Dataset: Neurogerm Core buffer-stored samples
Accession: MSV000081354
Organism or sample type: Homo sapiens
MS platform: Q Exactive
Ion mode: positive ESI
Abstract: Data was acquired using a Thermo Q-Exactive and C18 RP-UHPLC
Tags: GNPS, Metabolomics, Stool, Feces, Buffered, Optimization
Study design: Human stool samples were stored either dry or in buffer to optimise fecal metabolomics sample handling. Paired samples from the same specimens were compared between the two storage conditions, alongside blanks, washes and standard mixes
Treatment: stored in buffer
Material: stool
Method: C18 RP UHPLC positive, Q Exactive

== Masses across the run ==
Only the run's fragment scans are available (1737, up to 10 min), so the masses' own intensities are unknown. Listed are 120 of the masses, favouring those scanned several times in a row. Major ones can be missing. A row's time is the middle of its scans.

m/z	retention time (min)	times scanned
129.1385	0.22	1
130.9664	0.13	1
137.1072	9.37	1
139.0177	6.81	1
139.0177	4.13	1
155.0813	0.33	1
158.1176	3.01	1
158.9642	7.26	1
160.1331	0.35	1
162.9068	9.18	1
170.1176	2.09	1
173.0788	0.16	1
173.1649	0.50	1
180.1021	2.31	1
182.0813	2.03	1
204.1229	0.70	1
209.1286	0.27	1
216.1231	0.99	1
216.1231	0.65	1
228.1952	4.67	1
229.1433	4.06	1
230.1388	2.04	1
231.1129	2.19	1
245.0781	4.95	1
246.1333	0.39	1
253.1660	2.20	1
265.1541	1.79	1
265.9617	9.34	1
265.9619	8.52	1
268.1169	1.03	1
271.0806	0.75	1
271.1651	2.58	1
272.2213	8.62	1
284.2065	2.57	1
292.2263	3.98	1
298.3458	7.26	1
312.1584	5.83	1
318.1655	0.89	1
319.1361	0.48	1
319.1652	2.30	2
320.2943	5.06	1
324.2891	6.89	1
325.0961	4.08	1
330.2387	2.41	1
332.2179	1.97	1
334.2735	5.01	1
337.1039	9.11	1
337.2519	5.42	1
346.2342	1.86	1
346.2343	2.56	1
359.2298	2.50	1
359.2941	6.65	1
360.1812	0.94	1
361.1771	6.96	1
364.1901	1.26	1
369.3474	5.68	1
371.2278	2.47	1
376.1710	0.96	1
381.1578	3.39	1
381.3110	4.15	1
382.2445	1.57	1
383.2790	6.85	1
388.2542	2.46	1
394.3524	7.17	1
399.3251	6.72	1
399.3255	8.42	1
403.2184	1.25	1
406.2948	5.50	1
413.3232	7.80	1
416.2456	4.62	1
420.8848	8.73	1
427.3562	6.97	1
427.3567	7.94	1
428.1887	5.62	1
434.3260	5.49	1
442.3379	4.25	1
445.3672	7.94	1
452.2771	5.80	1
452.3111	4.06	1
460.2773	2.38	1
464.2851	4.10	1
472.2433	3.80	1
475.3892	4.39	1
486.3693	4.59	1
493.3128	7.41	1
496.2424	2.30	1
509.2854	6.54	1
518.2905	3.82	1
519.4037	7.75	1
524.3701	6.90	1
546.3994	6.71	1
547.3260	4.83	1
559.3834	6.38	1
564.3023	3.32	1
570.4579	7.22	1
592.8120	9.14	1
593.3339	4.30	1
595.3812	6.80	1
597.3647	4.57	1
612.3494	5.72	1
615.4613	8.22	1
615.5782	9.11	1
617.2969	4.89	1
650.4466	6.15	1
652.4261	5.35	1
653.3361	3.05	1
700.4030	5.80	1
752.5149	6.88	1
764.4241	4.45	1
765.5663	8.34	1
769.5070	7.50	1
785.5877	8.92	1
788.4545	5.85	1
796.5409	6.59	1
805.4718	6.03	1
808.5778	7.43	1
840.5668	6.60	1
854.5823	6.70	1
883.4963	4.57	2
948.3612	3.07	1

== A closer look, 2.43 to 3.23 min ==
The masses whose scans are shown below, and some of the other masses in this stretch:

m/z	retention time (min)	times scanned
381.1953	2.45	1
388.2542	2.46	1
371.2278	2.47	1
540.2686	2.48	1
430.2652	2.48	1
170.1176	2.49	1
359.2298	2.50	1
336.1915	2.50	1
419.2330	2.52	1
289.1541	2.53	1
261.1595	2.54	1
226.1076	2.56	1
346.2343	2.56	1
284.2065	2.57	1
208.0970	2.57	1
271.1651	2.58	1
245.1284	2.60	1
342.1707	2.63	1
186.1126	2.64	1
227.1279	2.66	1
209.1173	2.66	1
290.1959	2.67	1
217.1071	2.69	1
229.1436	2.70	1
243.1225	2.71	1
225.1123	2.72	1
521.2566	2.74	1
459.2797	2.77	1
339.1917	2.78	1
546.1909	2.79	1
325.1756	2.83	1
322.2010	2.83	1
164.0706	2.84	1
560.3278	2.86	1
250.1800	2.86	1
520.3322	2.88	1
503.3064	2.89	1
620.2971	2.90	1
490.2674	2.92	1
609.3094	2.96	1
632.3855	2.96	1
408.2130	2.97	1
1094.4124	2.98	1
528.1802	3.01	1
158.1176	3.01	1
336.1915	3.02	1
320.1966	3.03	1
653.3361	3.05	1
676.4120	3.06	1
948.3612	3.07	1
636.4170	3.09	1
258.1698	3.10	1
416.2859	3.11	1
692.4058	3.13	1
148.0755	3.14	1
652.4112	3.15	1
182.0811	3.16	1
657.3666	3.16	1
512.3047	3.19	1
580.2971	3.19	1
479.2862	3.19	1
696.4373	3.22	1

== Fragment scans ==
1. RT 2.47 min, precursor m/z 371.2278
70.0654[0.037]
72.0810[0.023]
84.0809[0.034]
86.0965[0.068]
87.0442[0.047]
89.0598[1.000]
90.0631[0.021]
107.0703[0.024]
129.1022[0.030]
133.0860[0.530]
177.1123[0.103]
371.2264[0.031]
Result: C16H34O9, seen as [M+H]+; assigned to Octaethylene glycol, OCCOCCOCCOCCOCCOCCOCCOCCO. Likely class: Organooxygen compounds.
Candidates for C16H34O9 [M+H]+, with the chance of each: Octaethylene glycol, OCCOCCOCCOCCOCCOCCOCCOCCO 91% | other 9%
Peak formulas, by exact mass: 87.0442 C4H7O2+ | 89.0598 C4H9O2+ (*CCOCCO) | 133.0860 C6H13O3+ (*CCOCCOCCO) | 177.1123 C8H17O4+ (*CCOCCOCCOCCO) | 371.2264 precursor

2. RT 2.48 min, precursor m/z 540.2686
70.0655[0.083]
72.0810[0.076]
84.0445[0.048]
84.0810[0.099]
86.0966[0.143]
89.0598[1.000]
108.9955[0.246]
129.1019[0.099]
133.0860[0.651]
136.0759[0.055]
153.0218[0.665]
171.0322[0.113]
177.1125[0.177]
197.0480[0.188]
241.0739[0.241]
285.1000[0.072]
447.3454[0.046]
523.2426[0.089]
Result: Level 4: C23H38N7O6P | [M+H]+.
Peak formulas, by exact mass: 70.0655 C4H8N+ | 72.0810 C4H10N+ | 84.0445 C4H6NO+ | 84.0810 C5H10N+ | 86.0966 C5H12N+ | 129.1019 C6H13N2O+ | 136.0759 C8H10NO+ | 241.0739 C10H14N2O3P+ | 523.2426 C23H36N6O6P+ (loss of NH3)

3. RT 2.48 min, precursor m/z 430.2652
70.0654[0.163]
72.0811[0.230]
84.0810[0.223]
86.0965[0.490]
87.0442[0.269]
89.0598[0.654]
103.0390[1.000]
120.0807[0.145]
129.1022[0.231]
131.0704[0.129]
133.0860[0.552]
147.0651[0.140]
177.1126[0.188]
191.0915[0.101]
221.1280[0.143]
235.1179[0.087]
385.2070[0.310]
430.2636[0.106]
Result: Composition C18H40NO10+; not identified further.
Peak formulas, by exact mass: 87.0442 C4H7O2+ | 89.0598 C4H9O2+ | 103.0390 C4H7O3+ | 131.0704 C6H11O3+ | 133.0860 C6H13O3+ | 147.0651 C6H11O4+ | 177.1126 C8H17O4+ | 191.0915 C8H15O5+ | 235.1179 C10H19O6+ | 385.2070 C16H33O10+ (loss of C2H7N) | 430.2636 precursor

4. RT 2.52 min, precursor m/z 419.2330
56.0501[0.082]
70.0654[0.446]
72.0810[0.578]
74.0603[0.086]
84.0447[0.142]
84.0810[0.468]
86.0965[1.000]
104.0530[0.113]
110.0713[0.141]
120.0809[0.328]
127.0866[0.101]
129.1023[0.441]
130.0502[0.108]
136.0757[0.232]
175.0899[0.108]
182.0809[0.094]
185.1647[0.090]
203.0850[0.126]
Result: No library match. Tentative formulas, best first: C26H31N2O3+, score 0.50. Small ions: 136.0757 C8H10NO+, 130.0502 C5H8NO3+, 129.1023 C6H13N2O+, 127.0866 C6H11N2O+, 120.0809 C8H10N+, 110.0713 C5H8N3+, 86.0965 C5H12N+, 84.0810 C5H10N+, 84.0447 C4H6NO+, 74.0603 C3H8NO+, 72.0810 C4H10N+, 70.0654 C4H8N+, 56.0501 C3H6N+.

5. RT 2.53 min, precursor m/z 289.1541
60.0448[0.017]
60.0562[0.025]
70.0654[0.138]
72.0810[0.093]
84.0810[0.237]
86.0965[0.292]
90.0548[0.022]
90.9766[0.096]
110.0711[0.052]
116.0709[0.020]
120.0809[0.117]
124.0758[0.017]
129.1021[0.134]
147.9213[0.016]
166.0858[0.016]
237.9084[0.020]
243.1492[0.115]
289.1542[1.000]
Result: Composition C16H21N2O3+; not identified further. Likely class: Carboxylic acids and derivatives.
Peak formulas, by exact mass: 60.0448 C2H6NO+ | 70.0654 C4H8N+ | 72.0810 C4H10N+ | 84.0810 C5H10N+ | 86.0965 C5H12N+ | 90.0548 C3H8NO2+ | 116.0709 C5H10NO2+ | 120.0809 C8H10N+ | 124.0758 C7H10NO+ | 129.1021 C6H13N2O+ | 166.0858 C9H12NO2+ | 243.1492 C15H19N2O+ (loss of CH2O2) | 289.1542 precursor

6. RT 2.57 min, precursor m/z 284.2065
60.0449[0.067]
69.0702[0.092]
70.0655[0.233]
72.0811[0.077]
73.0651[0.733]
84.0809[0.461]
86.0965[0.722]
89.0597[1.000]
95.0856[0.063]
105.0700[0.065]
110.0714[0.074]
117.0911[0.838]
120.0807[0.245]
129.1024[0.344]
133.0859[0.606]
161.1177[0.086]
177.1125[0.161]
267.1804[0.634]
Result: Composition C12H30NO6+; not identified further. Likely class: Organooxygen compounds.
Peak formulas, by exact mass: 69.0702 C5H9+ | 73.0651 C4H9O+ | 89.0597 C4H9O2+ | 95.0856 C7H11+ | 105.0700 C8H9+ | 117.0911 C6H13O2+ | 133.0859 C6H13O3+ | 267.1804 C12H27O6+ (loss of NH3)

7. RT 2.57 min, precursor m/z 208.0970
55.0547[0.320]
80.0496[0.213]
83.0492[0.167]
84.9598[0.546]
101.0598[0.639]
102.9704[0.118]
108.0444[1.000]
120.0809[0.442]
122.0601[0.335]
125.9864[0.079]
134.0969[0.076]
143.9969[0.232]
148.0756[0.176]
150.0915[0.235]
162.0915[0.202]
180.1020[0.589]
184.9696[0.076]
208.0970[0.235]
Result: Composition C11H14NO3+; not identified further.
Peak formulas, by exact mass: 55.0547 C4H7+ | 80.0496 C5H6N+ | 83.0492 C5H7O+ | 101.0598 C5H9O2+ | 108.0444 C6H6NO+ | 120.0809 C8H10N+ (loss of C3H4O3) | 122.0601 C7H8NO+ (loss of C4H6O2) | 134.0969 C9H12N+ (loss of C2H2O3) | 148.0756 C9H10NO+ (loss of C2H4O2) | 150.0915 C9H12NO+ (loss of C2H2O2) | 162.0915 C10H12NO+ (loss of CH2O2) | 180.1020 C10H14NO2+ (loss of CO) | 208.0970 precursor

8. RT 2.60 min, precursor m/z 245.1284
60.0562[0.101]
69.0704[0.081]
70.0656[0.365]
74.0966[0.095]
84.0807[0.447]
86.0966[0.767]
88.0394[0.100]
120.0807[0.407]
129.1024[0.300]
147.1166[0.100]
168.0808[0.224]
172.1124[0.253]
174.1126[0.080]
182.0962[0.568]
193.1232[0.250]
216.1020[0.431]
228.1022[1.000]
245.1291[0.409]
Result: Ion formula probably C14H17N2O2+.
Peak formulas, by exact mass: 69.0704 C5H9+ | 70.0656 C4H8N+ | 74.0966 C4H12N+ | 84.0807 C5H10N+ | 86.0966 C5H12N+ | 88.0394 C3H6NO2+ | 120.0807 C8H10N+ | 129.1024 C6H13N2O+ | 147.1166 C11H15+ (loss of C3H2N2O2) | 168.0808 C12H10N+ (loss of C2H7NO2) | 172.1124 C12H14N+ (loss of C2H3NO2) | 182.0962 C13H12N+ (loss of CH5NO2) | 216.1020 C13H14NO2+ (loss of CH3N) | 228.1022 C14H14NO2+ (loss of NH3) | 245.1291 precursor

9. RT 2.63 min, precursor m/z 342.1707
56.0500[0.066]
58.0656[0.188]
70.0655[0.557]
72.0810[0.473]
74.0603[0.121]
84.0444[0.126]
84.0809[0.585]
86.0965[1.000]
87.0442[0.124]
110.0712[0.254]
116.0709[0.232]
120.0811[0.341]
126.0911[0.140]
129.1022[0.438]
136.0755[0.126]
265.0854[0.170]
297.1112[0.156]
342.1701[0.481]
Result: Likely formula C20H24NO4 ([M]+, ion C20H24NO4+). A better scan would help confirm this.
Candidates, with the chance of each: Magnoflorine, COc1cc2c3c(c1[O-])-c1c(ccc(OC)c1O)CC3[N+](C)(C)CC2 as [M]+ 10% | COc1cc2c(cc1O)CC1c3c(cc(O)c(OC)c3-2)CC[N+]1(C)C as [M]+ 6% | CCN1CCc2cc(OC)c(O)c3c2C1Cc1cc(O)c(OC)cc1-3 as [M+H]+ 5% | COc1ccc2c(c1O)-c1c(OC)c(O)cc3c1C(C2)[N+](C)(C)CC3 as [M]+ 4% | COc1cc2c3c(c1O)-c1c(ccc(O)c1OC)CC3[N+](C)(C)CC2 as [M]+ 4% | other 71%
Peak formulas, by exact mass: 56.0500 C3H6N+ | 58.0656 C3H8N+ | 70.0655 C4H8N+ | 72.0810 C4H10N+ | 74.0603 C3H8NO+ | 84.0444 C4H6NO+ | 84.0809 C5H10N+ | 86.0965 C5H12N+ | 87.0442 C4H7O2+ | 116.0709 C5H10NO2+ | 120.0811 C8H10N+ | 126.0911 C7H12NO+ | 136.0755 C8H10NO+ | 265.0854 C17H13O3+ | 297.1112 C18H17O4+ (loss of C2H7N) | 342.1701 precursor

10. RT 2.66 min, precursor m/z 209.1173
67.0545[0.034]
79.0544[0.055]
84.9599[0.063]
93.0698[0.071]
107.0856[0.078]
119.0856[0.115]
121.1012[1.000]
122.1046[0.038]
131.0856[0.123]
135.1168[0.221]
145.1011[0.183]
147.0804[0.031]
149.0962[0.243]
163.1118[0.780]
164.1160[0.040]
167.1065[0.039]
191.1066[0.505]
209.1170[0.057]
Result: Composition C12H17O3+; not identified further.
Peak formulas, by exact mass: 79.0544 C6H7+ | 93.0698 C7H9+ | 107.0856 C8H11+ | 119.0856 C9H11+ (loss of C3H6O3) | 121.1012 C9H13+ (loss of C3H4O3) | 131.0856 C10H11+ (loss of C2H6O3) | 135.1168 C10H15+ (loss of C2H2O3) | 145.1011 C11H13+ (loss of CH2O2 + H2O) | 149.0962 C10H13O+ (loss of C2H4O2) | 163.1118 C11H15O+ (loss of CH2O2) | 191.1066 C12H15O2+ (loss of H2O) | 209.1170 precursor

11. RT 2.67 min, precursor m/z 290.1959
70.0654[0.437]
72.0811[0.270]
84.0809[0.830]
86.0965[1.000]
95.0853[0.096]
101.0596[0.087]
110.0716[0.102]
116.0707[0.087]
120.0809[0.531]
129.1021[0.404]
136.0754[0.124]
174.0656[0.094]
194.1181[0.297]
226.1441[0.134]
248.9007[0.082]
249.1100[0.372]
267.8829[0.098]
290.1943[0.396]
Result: Likely formula C14H27NO5 ([M+H]+, ion C14H28NO5+). A better scan would help confirm this.
Peak formulas, by exact mass: 70.0654 C4H8N+ | 72.0811 C4H10N+ | 84.0809 C5H10N+ | 86.0965 C5H12N+ | 95.0853 C7H11+ | 101.0596 C5H9O2+ | 116.0707 C5H10NO2+ | 120.0809 C8H10N+ | 136.0754 C8H10NO+ | 194.1181 C11H16NO2+ | 226.1441 C12H20NO3+ | 290.1943 precursor

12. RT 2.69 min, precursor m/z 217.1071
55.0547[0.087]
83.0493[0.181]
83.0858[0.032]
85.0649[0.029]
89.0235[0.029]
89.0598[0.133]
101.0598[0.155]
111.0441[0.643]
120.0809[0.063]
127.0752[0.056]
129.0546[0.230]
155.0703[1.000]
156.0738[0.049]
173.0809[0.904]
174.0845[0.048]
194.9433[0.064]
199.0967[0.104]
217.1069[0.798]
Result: Composition C10H17O5+; not identified further.
Peak formulas, by exact mass: 55.0547 C4H7+ | 83.0493 C5H7O+ | 89.0598 C4H9O2+ | 101.0598 C5H9O2+ | 111.0441 C6H7O2+ | 127.0752 C7H11O2+ (loss of C3H6O3) | 129.0546 C6H9O3+ (loss of C4H8O2) | 155.0703 C8H11O3+ (loss of C2H6O2) | 173.0809 C8H13O4+ (loss of C2H4O) | 199.0967 C10H15O4+ (loss of H2O) | 217.1069 precursor

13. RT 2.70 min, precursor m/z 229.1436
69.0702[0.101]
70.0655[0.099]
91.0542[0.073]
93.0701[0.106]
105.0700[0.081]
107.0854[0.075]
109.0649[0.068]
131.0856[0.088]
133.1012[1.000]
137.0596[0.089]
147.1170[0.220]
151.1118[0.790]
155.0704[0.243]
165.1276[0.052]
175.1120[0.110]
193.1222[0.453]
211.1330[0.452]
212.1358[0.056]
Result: Likely formula C12H20O4 ([M+H]+, ion C12H21O4+).
Candidates for C12H20O4 [M+H]+, with the chance of each: 11-hydroxy-9,10-dihydrojasmonic acid, CC(O)CCCC1C(=O)CCC1CC(=O)O 9% | 12-hydroxy-9,10-dihydrojasmonic acid, O=C(O)CC1CCC(=O)C1CCCCCO 6% | CCC(O)CCC1C(=O)CCC1CC(=O)O (in silico) 3% | other 82%
Peak formulas, by exact mass: 69.0702 C5H9+ | 91.0542 C7H7+ | 93.0701 C7H9+ | 105.0700 C8H9+ | 107.0854 C8H11+ | 109.0649 C7H9O+ | 131.0856 C10H11+ | 133.1012 C10H13+ | 147.1170 C11H15+ | 151.1118 C10H15O+ (loss of C2H6O3) | 155.0704 C8H11O3+ (loss of C4H10O) | 165.1276 C11H17O+ (loss of CH2O2 + H2O) | 175.1120 C12H15O+ (loss of 3 H2O) | 193.1222 C12H17O2+ (loss of 2 H2O) | 211.1330 C12H19O3+ (loss of H2O)

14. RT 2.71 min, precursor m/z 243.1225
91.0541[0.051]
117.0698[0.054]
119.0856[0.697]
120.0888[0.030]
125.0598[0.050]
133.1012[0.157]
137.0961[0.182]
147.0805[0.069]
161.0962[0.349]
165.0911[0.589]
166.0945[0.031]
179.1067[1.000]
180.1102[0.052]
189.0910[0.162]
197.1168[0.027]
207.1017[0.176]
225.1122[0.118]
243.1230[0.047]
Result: Composition C12H19O5+; not identified further.
Peak formulas, by exact mass: 91.0541 C7H7+ | 117.0698 C9H9+ | 119.0856 C9H11+ | 125.0598 C7H9O2+ | 133.1012 C10H13+ | 137.0961 C9H13O+ | 147.0805 C10H11O+ | 161.0962 C11H13O+ | 165.0911 C10H13O2+ (loss of C2H6O3) | 179.1067 C11H15O2+ (loss of CH2O2 + H2O) | 189.0910 C12H13O2+ (loss of 3 H2O) | 207.1017 C12H15O3+ (loss of 2 H2O) | 225.1122 C12H17O4+ (loss of H2O) | 243.1230 precursor

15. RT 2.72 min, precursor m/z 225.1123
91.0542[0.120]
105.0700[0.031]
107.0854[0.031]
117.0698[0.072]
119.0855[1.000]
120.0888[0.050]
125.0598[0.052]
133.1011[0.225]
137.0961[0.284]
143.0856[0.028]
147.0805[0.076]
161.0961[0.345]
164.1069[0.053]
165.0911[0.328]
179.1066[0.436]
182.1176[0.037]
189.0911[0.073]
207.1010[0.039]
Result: Composition C12H17O4+; not identified further.
Peak formulas, by exact mass: 91.0542 C7H7+ | 117.0698 C9H9+ | 119.0855 C9H11+ | 125.0598 C7H9O2+ | 133.1011 C10H13+ (loss of C2H4O4) | 137.0961 C9H13O+ (loss of C3H4O3) | 147.0805 C10H11O+ (loss of C2H6O3) | 161.0961 C11H13O+ (loss of CH2O2 + H2O) | 165.0911 C10H13O2+ (loss of C2H4O2) | 179.1066 C11H15O2+ (loss of CH2O2) | 189.0911 C12H13O2+ (loss of 2 H2O)

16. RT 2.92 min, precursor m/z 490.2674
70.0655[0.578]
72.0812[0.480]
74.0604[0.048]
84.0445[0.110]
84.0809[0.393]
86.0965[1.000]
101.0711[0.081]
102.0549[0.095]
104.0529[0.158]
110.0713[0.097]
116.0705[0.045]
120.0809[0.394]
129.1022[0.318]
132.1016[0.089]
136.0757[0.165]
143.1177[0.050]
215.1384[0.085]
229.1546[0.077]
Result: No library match. No confident formula. Small ions: 136.0757 C8H10NO+, 129.1022 C6H13N2O+, 120.0809 C8H10N+, 110.0713 C5H8N3+, 102.0549 C4H8NO2+, 101.0711 C4H9N2O+, 86.0965 C5H12N+, 84.0809 C5H10N+, 84.0445 C4H6NO+, 72.0812 C4H10N+, 70.0655 C4H8N+.

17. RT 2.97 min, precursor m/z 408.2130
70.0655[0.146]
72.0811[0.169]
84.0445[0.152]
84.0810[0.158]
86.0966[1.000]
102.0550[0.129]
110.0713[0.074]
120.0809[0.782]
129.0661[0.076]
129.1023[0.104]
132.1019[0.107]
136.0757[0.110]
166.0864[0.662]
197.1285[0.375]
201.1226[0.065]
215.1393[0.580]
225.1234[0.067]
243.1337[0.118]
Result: Tentatively Glu-Ile-Phe, CCC(C)C(NC(=O)C(N)CCC(=O)O)C(=O)NC(Cc1ccccc1)C(=O)O or a related isomer (C20H29N3O6, [M+H]+). Likely class: Polypeptides.
Peak formulas, by exact mass: 70.0655 C4H8N+ | 72.0811 C4H10N+ | 84.0445 C4H6NO+ | 84.0810 C5H10N+ | 86.0966 C5H12N+ | 102.0550 C4H8NO2+ | 110.0713 C5H8N3+ | 120.0809 C8H10N+ | 129.0661 C5H9N2O2+ | 129.1023 C6H13N2O+ | 132.1019 C6H14NO2+ | 136.0757 C8H10NO+ | 166.0864 C9H12NO2+ | 197.1285 C10H17N2O2+ | 201.1226 C9H17N2O3+ | 215.1393 C10H19N2O3+ | 225.1234 C11H17N2O3+ | 243.1337 C11H19N2O4+

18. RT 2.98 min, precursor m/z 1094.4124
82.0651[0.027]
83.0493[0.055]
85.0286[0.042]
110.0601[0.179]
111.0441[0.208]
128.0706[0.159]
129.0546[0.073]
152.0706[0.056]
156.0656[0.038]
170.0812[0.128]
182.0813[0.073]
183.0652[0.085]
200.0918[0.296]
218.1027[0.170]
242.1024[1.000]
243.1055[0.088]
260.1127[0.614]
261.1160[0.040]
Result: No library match. No confident formula. Small ions: 170.0812 C8H12NO3+, 152.0706 C8H10NO2+, 129.0546 C6H9O3+, 128.0706 C6H10NO2+, 111.0441 C6H7O2+, 110.0601 C6H8NO+, 83.0493 C5H7O+.

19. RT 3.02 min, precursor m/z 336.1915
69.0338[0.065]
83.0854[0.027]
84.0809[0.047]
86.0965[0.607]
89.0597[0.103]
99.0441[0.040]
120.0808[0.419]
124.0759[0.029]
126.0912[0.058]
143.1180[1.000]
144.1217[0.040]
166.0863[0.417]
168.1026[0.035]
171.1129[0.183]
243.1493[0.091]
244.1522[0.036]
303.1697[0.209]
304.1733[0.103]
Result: Tentatively Gly-Leu-Phe, CC(C)CC(NC(=O)CN)C(=O)NC(Cc1ccccc1)C(=O)O or a related isomer (C17H25N3O4, [M+H]+).
Candidates for C17H25N3O4 [M+H]+, with the chance of each: Gly-Leu-Phe, CC(C)CC(NC(=O)CN)C(=O)NC(Cc1ccccc1)C(=O)O 29% | Gly-Ile-Phe, CCC(C)C(NC(=O)CN)C(=O)NC(Cc1ccccc1)C(=O)O 3% | other 68%
Peak formulas, by exact mass: 69.0338 C4H5O+ | 84.0809 C5H10N+ | 86.0965 C5H12N+ | 99.0441 C5H7O2+ | 120.0808 C8H10N+ | 126.0912 C7H12NO+ | 143.1180 C7H15N2O+ | 166.0863 C9H12NO2+ | 171.1129 C8H15N2O2+ | 243.1493 C15H19N2O+ (loss of C2H7NO3)

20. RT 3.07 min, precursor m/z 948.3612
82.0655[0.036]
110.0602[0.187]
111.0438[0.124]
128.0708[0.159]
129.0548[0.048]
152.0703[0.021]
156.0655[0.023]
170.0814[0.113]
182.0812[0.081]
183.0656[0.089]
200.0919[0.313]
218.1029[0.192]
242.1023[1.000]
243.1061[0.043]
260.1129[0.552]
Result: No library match. No confident formula. Small ions: 170.0814 C8H12NO3+, 128.0708 C6H10NO2+, 110.0602 C6H8NO+.

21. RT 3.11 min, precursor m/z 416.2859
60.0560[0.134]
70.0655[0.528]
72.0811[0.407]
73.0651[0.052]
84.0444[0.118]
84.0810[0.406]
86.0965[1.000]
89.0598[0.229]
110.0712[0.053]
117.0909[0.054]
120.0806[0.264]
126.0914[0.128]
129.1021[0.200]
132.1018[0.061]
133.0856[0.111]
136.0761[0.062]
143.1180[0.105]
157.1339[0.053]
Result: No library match. Tentative formulas, best first: C19H38N5O5+, score 0.27. Small ions: 157.1339 C8H17N2O+, 143.1180 C7H15N2O+, 136.0761 C8H10NO+, 132.1018 C6H14NO2+, 126.0914 C7H12NO+, 120.0806 C8H10N+, 117.0909 C6H13O2+, 110.0712 C5H8N3+, 89.0598 C4H9O2+, 86.0965 C5H12N+, 84.0810 C5H10N+, 84.0444 C4H6NO+, 73.0651 C4H9O+, 72.0811 C4H10N+, 70.0655 C4H8N+.

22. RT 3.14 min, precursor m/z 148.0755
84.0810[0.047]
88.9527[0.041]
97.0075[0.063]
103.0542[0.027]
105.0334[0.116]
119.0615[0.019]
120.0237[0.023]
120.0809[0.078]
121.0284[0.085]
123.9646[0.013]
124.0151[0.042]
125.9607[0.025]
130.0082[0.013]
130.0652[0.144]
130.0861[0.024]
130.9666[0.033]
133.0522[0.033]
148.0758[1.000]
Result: Ion formula probably C9H10NO+. Possibly formed in the source.

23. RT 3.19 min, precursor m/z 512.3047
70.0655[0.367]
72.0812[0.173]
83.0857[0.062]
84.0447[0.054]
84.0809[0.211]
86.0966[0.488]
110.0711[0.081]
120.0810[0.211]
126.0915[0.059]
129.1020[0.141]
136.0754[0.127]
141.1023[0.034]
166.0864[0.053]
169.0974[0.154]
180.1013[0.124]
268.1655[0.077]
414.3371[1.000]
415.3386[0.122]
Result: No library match. No confident formula. Small ions: 169.0974 C8H13N2O2+, 126.0915 C7H12NO+, 120.0810 C8H10N+, 110.0711 C5H8N3+, 86.0966 C5H12N+, 84.0809 C5H10N+, 84.0447 C4H6NO+, 83.0857 C6H11+, 72.0812 C4H10N+, 70.0655 C4H8N+.

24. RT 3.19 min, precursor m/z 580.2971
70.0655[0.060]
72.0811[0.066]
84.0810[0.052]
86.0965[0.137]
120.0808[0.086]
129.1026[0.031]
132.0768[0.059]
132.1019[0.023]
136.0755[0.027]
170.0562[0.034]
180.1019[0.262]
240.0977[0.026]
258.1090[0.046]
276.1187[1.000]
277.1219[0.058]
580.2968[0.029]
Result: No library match. No confident formula. Small ions: 120.0808 C8H10N+, 86.0965 C5H12N+, 84.0810 C5H10N+, 72.0811 C4H10N+, 70.0655 C4H8N+.

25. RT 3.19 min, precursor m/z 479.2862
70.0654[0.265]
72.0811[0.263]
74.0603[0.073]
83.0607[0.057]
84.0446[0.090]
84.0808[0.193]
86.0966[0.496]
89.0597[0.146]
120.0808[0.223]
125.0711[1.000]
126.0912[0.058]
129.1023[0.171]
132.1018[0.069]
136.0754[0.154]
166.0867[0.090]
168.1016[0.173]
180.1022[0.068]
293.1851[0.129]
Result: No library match. Tentative formulas, best first: C24H39N4O6+, score 0.20. Small ions: 166.0867 C9H12NO2+, 129.1023 C6H13N2O+, 125.0711 C6H9N2O+, 120.0808 C8H10N+, 89.0597 C4H9O2+, 86.0966 C5H12N+, 84.0808 C5H10N+, 84.0446 C4H6NO+, 83.0607 C4H7N2+, 74.0603 C3H8NO+, 72.0811 C4H10N+, 70.0654 C4H8N+.

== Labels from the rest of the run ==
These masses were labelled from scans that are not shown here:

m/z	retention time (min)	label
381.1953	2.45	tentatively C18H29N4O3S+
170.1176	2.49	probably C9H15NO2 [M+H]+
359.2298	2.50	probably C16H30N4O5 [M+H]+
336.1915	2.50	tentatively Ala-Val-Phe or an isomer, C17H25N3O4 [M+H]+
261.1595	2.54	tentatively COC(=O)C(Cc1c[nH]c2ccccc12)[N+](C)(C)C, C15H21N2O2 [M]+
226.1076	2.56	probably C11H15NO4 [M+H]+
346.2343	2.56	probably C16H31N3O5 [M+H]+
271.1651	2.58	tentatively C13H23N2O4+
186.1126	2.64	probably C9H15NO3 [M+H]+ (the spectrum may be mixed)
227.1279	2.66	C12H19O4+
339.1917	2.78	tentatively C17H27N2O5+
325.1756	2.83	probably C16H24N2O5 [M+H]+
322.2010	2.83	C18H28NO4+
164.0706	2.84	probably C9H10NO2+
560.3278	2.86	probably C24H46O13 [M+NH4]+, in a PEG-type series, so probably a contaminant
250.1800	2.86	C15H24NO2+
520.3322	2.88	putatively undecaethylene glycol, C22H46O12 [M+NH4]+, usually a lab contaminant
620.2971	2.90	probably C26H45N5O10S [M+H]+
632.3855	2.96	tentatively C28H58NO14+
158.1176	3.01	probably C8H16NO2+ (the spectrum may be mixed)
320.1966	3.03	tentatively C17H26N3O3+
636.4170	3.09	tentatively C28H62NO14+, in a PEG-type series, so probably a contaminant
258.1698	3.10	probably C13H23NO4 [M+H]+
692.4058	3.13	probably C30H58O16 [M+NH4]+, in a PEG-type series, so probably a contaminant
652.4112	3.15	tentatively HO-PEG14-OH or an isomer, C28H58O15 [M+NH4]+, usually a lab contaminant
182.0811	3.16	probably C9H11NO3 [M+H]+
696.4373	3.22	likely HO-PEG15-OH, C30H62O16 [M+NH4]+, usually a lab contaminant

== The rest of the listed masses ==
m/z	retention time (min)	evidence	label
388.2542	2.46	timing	probably [M+NH4]+ of the molecule that gives 371.2278 (Octaethylene glycol), usually a lab contaminant
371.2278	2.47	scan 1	Octaethylene glycol, C16H34O9 [M+H]+, usually a lab contaminant
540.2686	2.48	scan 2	probably C23H38N7O6P [M+H]+
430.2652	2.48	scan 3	C18H40NO10+
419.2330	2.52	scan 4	unknown
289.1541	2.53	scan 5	C16H21N2O3+
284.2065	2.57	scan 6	C12H30NO6+
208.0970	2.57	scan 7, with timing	probably [M+H-H2O]+ of the molecule that gives 226.1076 (C11H15NO4)
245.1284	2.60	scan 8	tentatively C14H17N2O2+
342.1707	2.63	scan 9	probably C20H24NO4 [M]+
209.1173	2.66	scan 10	C12H17O3+
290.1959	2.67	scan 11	probably C14H27NO5 [M+H]+
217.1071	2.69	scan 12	C10H17O5+
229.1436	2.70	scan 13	probably C12H20O4 [M+H]+
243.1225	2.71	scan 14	C12H19O5+
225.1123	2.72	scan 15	C12H17O4+
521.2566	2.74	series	likely an ethoxylated polymer, one of a series 44.026 Da apart in neutral mass
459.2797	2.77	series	likely an ethoxylated polymer, one of a series 44.026 Da apart in neutral mass
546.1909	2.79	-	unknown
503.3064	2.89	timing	probably [M+H]+ of the molecule that gives 520.3322 (putatively undecaethylene glycol), usually a lab contaminant
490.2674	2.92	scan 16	unknown
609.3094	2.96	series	likely an ethoxylated polymer, one of a series 44.026 Da apart in neutral mass
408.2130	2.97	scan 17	tentatively Glu-Ile-Phe or an isomer, C20H29N3O6 [M+H]+
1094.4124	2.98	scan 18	unknown
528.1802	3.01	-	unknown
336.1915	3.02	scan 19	tentatively Gly-Leu-Phe or an isomer, C17H25N3O4 [M+H]+
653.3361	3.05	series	likely an ethoxylated polymer, one of a series 44.026 Da apart in neutral mass
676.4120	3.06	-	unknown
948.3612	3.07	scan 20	unknown
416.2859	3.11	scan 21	unknown
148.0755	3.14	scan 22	tentatively C9H10NO+
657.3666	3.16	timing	probably [M+Na]+ of the molecule that gives 652.4112 (tentatively HO-PEG14-OH or an isomer), usually a lab contaminant
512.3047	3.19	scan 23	unknown
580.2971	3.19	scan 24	unknown
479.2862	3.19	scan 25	unknown

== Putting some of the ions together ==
- At 2.47 min, 2 masses probably come from one molecule, Octaethylene glycol (C16H34O9), usually a lab contaminant: 371.2278 [M+H]+ and 388.2542 [M+NH4]+.
- At 2.56 min, 2 masses probably come from one molecule, C11H15NO4: 226.1076 [M+H]+ and 208.0970 [M+H-H2O]+.
- At 2.88 min, 2 masses probably come from one molecule, putatively undecaethylene glycol (C22H46O12), usually a lab contaminant: 520.3322 [M+NH4]+ and 503.3064 [M+H]+.
- At 3.15 min, 2 masses probably come from one molecule, tentatively HO-PEG14-OH or an isomer (C28H58O15), usually a lab contaminant: 652.4112 [M+NH4]+ and 657.3666 [M+Na]+.